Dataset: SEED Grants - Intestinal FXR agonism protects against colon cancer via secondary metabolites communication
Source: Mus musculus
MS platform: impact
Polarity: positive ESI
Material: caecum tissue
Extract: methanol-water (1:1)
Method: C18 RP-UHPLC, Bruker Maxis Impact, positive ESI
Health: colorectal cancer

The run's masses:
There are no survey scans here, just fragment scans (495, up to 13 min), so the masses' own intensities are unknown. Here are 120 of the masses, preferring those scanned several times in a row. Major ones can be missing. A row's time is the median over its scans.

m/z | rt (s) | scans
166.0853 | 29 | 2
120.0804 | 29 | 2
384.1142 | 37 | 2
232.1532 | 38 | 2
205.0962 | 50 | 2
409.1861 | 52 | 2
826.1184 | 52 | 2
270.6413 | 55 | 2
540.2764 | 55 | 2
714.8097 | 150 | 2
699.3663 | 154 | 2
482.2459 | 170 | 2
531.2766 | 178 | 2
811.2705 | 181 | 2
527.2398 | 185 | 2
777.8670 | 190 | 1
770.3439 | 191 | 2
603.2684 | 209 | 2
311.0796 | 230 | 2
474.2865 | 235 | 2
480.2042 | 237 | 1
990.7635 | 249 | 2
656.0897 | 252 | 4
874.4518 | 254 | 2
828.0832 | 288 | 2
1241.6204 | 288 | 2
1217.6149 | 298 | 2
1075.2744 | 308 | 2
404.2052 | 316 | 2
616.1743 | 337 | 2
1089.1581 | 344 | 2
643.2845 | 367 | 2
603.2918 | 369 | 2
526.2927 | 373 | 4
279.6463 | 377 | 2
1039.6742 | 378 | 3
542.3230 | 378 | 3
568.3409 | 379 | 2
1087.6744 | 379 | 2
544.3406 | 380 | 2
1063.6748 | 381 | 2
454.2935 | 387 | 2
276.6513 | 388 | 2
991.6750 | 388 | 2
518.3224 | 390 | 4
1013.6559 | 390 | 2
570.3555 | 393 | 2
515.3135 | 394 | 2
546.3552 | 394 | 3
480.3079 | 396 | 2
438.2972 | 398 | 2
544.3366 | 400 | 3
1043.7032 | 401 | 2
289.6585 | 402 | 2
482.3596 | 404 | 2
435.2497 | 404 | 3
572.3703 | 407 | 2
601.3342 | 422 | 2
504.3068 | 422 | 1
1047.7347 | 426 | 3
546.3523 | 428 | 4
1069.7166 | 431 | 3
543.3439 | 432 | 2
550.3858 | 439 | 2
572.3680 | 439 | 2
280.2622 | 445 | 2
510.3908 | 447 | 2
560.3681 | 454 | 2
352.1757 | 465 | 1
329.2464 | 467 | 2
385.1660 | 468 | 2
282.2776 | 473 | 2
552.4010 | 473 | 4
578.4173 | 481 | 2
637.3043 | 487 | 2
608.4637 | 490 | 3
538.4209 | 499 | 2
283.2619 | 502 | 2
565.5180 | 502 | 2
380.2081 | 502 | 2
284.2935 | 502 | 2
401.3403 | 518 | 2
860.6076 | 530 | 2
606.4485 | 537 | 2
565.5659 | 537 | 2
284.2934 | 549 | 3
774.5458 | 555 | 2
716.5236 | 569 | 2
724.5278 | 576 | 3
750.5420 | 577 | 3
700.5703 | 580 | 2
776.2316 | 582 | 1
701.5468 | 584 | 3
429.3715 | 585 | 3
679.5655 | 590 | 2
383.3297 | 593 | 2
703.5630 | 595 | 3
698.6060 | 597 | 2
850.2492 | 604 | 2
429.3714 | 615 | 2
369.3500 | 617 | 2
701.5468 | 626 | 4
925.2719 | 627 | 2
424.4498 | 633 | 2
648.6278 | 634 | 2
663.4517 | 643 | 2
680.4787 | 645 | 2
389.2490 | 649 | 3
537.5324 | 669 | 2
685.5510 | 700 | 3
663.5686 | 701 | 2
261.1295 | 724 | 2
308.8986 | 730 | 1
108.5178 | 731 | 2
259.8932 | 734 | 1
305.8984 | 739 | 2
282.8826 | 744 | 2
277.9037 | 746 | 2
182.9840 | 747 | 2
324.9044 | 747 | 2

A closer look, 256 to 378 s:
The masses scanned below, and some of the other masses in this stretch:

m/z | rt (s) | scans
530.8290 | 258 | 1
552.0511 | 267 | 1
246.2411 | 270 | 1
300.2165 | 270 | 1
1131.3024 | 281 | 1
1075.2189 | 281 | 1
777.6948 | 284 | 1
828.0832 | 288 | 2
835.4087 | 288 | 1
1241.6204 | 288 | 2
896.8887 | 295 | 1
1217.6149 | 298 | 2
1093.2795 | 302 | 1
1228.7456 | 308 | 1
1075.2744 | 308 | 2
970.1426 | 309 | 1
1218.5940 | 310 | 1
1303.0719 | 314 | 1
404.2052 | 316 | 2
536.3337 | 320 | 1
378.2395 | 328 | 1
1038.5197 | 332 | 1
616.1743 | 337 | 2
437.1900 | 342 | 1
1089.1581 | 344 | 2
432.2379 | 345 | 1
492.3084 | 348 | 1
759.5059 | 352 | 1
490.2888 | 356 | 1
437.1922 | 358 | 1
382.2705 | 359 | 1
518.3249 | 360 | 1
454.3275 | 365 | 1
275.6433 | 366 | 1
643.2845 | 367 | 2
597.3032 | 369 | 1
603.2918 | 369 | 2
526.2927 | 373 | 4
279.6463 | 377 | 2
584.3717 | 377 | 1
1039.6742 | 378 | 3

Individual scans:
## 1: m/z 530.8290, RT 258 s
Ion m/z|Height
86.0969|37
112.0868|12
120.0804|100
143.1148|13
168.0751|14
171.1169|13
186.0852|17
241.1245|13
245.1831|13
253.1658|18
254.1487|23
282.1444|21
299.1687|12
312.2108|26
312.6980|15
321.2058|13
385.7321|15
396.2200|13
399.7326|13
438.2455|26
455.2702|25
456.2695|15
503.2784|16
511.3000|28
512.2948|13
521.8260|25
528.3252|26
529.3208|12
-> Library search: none. No formula scored well. By mass alone: 171.1169 C13H15+, 120.0804 C8H10N+, 86.0969 C5H12N+. Commonly read as 120.0804 (phenylalanine immonium), 86.0969 (leucine or isoleucine immonium), though other structures fit.

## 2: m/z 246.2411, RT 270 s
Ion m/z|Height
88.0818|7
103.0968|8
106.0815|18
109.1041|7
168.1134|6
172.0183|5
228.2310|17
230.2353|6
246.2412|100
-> The ion is C14H32NO2+. A better scan would help confirm this.

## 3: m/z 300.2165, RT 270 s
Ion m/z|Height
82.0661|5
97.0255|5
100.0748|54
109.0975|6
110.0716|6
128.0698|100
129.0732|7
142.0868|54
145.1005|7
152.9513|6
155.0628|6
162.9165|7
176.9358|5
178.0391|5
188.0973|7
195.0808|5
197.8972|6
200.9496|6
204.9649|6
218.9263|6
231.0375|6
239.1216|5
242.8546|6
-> Tentative composition C16H30NO4+. A better scan would help confirm this. Confidence 0.84.
Fragment ions: 100.0748: C5H10NO+; 128.0698: C6H10NO2+; 142.0868: C7H12NO2+; 145.1005: C11H13+

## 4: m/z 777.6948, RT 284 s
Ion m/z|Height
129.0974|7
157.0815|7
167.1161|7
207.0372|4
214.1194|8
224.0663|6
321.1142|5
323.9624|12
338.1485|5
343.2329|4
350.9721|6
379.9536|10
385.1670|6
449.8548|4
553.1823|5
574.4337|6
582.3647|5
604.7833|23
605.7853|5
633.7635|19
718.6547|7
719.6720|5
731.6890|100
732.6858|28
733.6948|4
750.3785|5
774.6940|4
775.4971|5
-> The ion is C47H94NaO6+. A better scan would help confirm this. Confidence 0.90.
Fragment ions: 731.6890: C46H92NaO4+ loss of CH2O2

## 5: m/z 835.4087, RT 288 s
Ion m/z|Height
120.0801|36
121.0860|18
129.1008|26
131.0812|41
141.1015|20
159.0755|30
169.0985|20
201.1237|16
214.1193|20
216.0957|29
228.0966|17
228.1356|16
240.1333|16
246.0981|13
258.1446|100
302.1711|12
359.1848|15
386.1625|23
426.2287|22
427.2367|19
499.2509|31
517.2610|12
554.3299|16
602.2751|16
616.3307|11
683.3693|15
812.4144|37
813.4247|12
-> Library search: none. No formula scored well. By mass alone: 159.0755 C6H11N2O3+, 131.0812 C5H11N2O2+, 120.0801 C8H10N+. Commonly read as 120.0801 (phenylalanine immonium), though other structures fit.

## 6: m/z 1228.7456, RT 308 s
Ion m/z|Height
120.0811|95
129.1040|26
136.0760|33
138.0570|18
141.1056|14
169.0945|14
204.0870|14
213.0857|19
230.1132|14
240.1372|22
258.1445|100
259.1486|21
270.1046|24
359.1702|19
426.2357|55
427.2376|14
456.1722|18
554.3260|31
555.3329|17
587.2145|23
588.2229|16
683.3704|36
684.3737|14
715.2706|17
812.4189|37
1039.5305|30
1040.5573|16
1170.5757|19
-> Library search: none. No formula scored well. By mass alone: 136.0760 C8H10NO+, 120.0811 C8H10N+. Commonly read as 136.0760 (tyrosine immonium), 120.0811 (phenylalanine immonium), though other structures fit.

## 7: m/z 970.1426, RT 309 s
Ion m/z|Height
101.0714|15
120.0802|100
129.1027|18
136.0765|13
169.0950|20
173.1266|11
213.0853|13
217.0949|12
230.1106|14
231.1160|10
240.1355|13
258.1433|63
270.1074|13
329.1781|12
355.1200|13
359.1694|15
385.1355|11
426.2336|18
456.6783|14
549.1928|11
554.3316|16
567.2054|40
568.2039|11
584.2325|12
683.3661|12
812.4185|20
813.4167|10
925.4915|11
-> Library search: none. No formula scored well. By mass alone: 129.1027 C6H13N2O+, 120.0802 C8H10N+, 101.0714 C4H9N2O+. Commonly read as 120.0802 (phenylalanine immonium), though other structures fit.

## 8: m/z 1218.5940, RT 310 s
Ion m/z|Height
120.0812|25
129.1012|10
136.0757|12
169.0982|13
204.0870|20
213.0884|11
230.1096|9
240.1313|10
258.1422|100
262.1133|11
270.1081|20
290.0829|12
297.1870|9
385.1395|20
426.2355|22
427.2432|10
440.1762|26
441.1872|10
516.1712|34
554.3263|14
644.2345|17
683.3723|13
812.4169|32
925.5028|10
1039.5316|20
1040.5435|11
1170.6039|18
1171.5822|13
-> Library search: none. No formula scored well. By mass alone: 136.0757 C8H10NO+, 120.0812 C8H10N+. Commonly read as 120.0812 (phenylalanine immonium), though other structures fit.

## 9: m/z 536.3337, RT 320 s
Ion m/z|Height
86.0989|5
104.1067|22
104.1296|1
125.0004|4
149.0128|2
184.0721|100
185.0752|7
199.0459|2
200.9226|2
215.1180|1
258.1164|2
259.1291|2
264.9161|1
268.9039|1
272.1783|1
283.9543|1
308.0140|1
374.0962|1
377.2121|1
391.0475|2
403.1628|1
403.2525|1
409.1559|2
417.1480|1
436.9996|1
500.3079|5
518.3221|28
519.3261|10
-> C26H51NO8P+; most likely C26H50NO8P as [M+H]+. No structure assigned. Confidence 0.79. Class: Glycerophospholipids.
Fragment ions: 104.1067: C5H14NO+; 184.0721: C5H15NO4P+; 518.3221: C26H49NO7P+ loss of H2O

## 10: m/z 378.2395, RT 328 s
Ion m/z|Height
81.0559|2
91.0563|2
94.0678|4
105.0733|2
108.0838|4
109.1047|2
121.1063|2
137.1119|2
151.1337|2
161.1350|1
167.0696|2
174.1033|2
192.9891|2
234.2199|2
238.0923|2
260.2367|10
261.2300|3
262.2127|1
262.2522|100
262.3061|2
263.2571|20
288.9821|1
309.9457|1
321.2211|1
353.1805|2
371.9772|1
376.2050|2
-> The ion is C18H37NO5P+.

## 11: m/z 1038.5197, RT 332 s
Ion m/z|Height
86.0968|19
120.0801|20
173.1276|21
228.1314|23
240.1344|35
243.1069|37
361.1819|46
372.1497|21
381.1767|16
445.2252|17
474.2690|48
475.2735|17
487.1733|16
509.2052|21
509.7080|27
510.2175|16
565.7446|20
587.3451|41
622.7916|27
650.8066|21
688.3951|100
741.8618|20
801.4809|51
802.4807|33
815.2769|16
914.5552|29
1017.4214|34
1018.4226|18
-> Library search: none. No formula scored well. By mass alone: 120.0801 C8H10N+, 86.0968 C5H12N+. Commonly read as 120.0801 (phenylalanine immonium), 86.0968 (leucine or isoleucine immonium), though other structures fit.

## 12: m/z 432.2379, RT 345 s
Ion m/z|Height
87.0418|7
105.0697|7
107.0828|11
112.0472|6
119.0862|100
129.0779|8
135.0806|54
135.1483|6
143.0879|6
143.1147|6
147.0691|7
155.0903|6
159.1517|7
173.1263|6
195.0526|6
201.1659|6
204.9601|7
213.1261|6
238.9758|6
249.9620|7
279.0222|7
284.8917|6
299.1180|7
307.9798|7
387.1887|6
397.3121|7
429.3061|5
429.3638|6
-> The ion is C24H34NO6+. A better scan would help confirm this. Confidence 0.98.
Fragment ions: 105.0697: C8H9+; 119.0862: C9H11+; 135.0806: C9H11O+; 213.1261: C15H17O+

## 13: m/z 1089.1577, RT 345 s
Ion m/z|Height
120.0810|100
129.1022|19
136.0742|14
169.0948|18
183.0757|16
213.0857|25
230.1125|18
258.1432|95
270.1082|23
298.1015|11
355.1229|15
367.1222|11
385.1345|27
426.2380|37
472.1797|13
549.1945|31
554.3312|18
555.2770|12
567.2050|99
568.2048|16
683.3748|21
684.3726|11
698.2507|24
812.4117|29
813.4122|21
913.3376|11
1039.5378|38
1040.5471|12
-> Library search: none. No formula scored well. By mass alone: 129.1022 C6H13N2O+, 120.0810 C8H10N+. Commonly read as 120.0810 (phenylalanine immonium), though other structures fit.

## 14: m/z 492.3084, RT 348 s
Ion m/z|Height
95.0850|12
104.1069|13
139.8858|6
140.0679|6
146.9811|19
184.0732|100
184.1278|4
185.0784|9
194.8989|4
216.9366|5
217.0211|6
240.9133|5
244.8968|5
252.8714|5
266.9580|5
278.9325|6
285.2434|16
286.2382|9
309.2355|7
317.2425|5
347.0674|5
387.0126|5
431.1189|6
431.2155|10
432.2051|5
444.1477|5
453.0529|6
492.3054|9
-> A weak lead: LPC 16:2, C24H46NO7P, [M+H]+. Confidence 0.65.
Fragment ions: 95.0850: C7H11+; 104.1069: C5H14NO+; 184.0732: C5H15NO4P+; 285.2434: C17H33O3+; 286.2382: C16H32NO3+; 492.3054: C24H47NO7P+ (precursor)

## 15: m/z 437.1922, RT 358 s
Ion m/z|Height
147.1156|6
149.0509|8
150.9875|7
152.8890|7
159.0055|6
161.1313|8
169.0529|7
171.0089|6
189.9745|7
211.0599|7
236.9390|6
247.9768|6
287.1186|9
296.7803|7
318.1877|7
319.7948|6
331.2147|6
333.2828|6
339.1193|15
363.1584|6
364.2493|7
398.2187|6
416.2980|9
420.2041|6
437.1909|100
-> Tentative composition C24H30NaO6+. A better scan would help confirm this.

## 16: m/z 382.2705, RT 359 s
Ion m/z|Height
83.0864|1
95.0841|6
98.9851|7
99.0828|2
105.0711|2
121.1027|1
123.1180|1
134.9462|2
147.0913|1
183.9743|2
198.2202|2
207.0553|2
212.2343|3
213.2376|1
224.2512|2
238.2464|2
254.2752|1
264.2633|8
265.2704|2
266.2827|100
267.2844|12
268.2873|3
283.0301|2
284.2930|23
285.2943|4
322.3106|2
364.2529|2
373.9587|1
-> The ion is C18H41NO5P+.

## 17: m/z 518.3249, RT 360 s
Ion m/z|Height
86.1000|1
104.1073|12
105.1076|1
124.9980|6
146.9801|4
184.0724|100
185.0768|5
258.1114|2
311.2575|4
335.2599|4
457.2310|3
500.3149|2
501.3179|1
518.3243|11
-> C26H49NO7P+; most likely C26H48NO7P as [M+H]+. No structure assigned. Confidence 0.87. Class: Glycerophospholipids.
Fragment ions: 104.1073: C5H14NO+; 184.0724: C5H15NO4P+; 311.2575: C19H35O3+; 518.3243: C26H49NO7P+ (precursor)

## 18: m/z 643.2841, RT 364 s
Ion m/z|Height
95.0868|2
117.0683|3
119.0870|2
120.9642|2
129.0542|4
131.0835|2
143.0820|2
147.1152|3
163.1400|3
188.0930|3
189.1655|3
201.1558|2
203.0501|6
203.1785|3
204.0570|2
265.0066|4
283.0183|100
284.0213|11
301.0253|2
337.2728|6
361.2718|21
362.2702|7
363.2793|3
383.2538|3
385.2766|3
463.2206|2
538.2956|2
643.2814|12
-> Likely the lipid LPI 20:4 (C29H49O12P, [M+Na]+). Confidence 0.88.
Fragment ions: 129.0542: C6H9O3+; 283.0183: C6H13NaO9P+; 337.2728: C21H37O3+; 643.2814: C29H49NaO12P+ (precursor)

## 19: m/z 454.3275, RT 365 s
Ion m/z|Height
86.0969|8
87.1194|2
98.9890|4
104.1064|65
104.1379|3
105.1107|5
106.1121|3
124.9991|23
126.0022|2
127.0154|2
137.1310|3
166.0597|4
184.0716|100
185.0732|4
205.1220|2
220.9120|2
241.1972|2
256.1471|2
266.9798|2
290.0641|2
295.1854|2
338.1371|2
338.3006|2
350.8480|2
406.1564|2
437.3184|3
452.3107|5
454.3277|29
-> The ion is C22H49NO6P+.

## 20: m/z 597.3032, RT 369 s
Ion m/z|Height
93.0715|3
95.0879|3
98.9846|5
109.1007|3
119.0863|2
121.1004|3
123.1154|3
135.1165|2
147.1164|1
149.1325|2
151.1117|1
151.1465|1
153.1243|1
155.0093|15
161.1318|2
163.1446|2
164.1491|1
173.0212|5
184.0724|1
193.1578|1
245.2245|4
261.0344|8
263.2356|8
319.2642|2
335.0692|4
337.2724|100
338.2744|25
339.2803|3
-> A weak lead: LPI 18:2, C27H49O12P, [M+H]+. Confidence 0.66.
Fragment ions: 98.9846: H4O4P+; 155.0093: C3H8O5P+; 173.0212: C3H10O6P+; 245.2245: C18H29+; 263.2356: C18H31O+; 337.2724: C21H37O3+

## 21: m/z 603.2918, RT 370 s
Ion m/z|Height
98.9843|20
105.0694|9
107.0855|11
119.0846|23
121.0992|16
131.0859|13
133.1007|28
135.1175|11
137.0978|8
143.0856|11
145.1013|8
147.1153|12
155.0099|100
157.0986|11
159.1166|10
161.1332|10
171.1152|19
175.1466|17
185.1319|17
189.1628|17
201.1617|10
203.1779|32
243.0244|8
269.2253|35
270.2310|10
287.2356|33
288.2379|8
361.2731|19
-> Tentative composition C29H48O11P+. Confidence 0.73.
Fragment ions: 98.9843: H4O4P+; 105.0694: C8H9+; 107.0855: C8H11+; 119.0846: C9H11+; 131.0859: C10H11+; 133.1007: C10H13+; 135.1175: C10H15+; 143.0856: C11H11+; 145.1013: C11H13+; 155.0099: C3H8O5P+; 159.1166: C12H15+; 175.1466: C13H19+; 185.1319: C14H17+; 189.1628: C14H21+; 203.1779: C15H23+; 243.0244: C6H12O8P+; 269.2253: C20H29+; 287.2356: C20H31O+; 361.2731: C23H37O3+

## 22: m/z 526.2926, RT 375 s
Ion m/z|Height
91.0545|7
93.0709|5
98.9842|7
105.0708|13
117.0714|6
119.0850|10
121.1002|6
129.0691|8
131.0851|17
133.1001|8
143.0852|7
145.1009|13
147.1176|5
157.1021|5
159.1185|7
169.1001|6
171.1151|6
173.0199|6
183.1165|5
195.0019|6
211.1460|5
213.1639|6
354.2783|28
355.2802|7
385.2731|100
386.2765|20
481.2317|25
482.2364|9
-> Fragments are those of a lysophosphatidylethanolamine. Mass fits LPE 22:6, C27H44NO7P, as [M+H]+.
Fragment ions: 91.0545: C7H7+; 98.9842: H4O4P+; 119.0850: C9H11+; 121.1002: C9H13+; 129.0691: C10H9+; 131.0851: C10H11+; 133.1001: C10H13+; 143.0852: C11H11+; 145.1009: C11H13+; 169.1001: C13H13+; 173.0199: C3H10O6P+; 183.1165: C14H15+; 211.1460: C9H24O3P+; 213.1639: C16H21+; 354.2783: C24H36NO+; 385.2731: C25H37O3+; 481.2317: C25H38O7P+ loss of C2H7N

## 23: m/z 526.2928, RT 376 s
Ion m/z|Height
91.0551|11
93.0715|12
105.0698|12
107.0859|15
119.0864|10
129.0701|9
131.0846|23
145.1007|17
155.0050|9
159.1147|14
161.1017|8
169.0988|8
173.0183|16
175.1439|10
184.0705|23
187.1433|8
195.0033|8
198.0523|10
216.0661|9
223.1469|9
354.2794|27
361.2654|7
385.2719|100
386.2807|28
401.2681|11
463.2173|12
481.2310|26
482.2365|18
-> The ion is C27H45NO7P+. Confidence 0.97.
Fragment ions: 105.0698: C8H9+; 107.0859: C8H11+; 129.0701: C10H9+; 131.0846: C10H11+; 145.1007: C11H13+; 169.0988: C6H18O3P+; 198.0523: C5H13NO5P+; 216.0661: C12H10NO3+; 223.1469: C17H19+; 354.2794: C24H36NO+; 385.2719: C25H37O3+; 386.2807: C21H41NO3P+; 401.2681: C25H37O4+; 481.2310: C25H38O7P+ loss of C2H7N

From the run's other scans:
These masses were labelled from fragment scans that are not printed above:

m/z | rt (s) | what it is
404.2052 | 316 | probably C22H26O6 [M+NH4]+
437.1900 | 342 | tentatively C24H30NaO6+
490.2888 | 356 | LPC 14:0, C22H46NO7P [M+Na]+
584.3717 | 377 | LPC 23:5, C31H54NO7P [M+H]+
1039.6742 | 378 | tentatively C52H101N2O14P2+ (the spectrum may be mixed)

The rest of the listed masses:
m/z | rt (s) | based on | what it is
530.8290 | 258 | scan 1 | unlabelled
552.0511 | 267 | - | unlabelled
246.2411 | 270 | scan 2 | probably C14H32NO2+
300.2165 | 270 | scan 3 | tentatively C16H30NO4+
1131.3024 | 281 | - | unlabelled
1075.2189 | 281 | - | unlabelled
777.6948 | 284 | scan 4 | probably C47H94NaO6+
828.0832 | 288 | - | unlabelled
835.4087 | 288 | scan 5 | unlabelled
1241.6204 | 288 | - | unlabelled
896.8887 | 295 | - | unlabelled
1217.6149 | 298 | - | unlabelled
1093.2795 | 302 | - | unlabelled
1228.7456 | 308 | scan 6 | unlabelled
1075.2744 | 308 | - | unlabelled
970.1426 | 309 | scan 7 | unlabelled
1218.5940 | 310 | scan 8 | unlabelled
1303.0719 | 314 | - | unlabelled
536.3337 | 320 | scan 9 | probably C26H50NO8P [M+H]+
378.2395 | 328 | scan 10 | probably C18H37NO5P+
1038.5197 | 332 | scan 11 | unlabelled
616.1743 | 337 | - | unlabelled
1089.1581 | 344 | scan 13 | unlabelled
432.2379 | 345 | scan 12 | probably C24H34NO6+
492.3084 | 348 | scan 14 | tentatively LPC 16:2, C24H46NO7P [M+H]+
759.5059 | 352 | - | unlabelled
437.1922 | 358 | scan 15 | tentatively C24H30NaO6+
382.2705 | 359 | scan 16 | probably C18H41NO5P+
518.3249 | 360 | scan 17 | probably C26H48NO7P [M+H]+
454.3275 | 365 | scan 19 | probably C22H49NO6P+
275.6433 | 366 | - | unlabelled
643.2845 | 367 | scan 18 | likely LPI 20:4, C29H49O12P [M+Na]+
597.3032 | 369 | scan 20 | tentatively LPI 18:2, C27H49O12P [M+H]+
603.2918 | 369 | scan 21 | tentatively C29H48O11P+
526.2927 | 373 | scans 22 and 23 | LPE 22:6, C27H44NO7P [M+H]+
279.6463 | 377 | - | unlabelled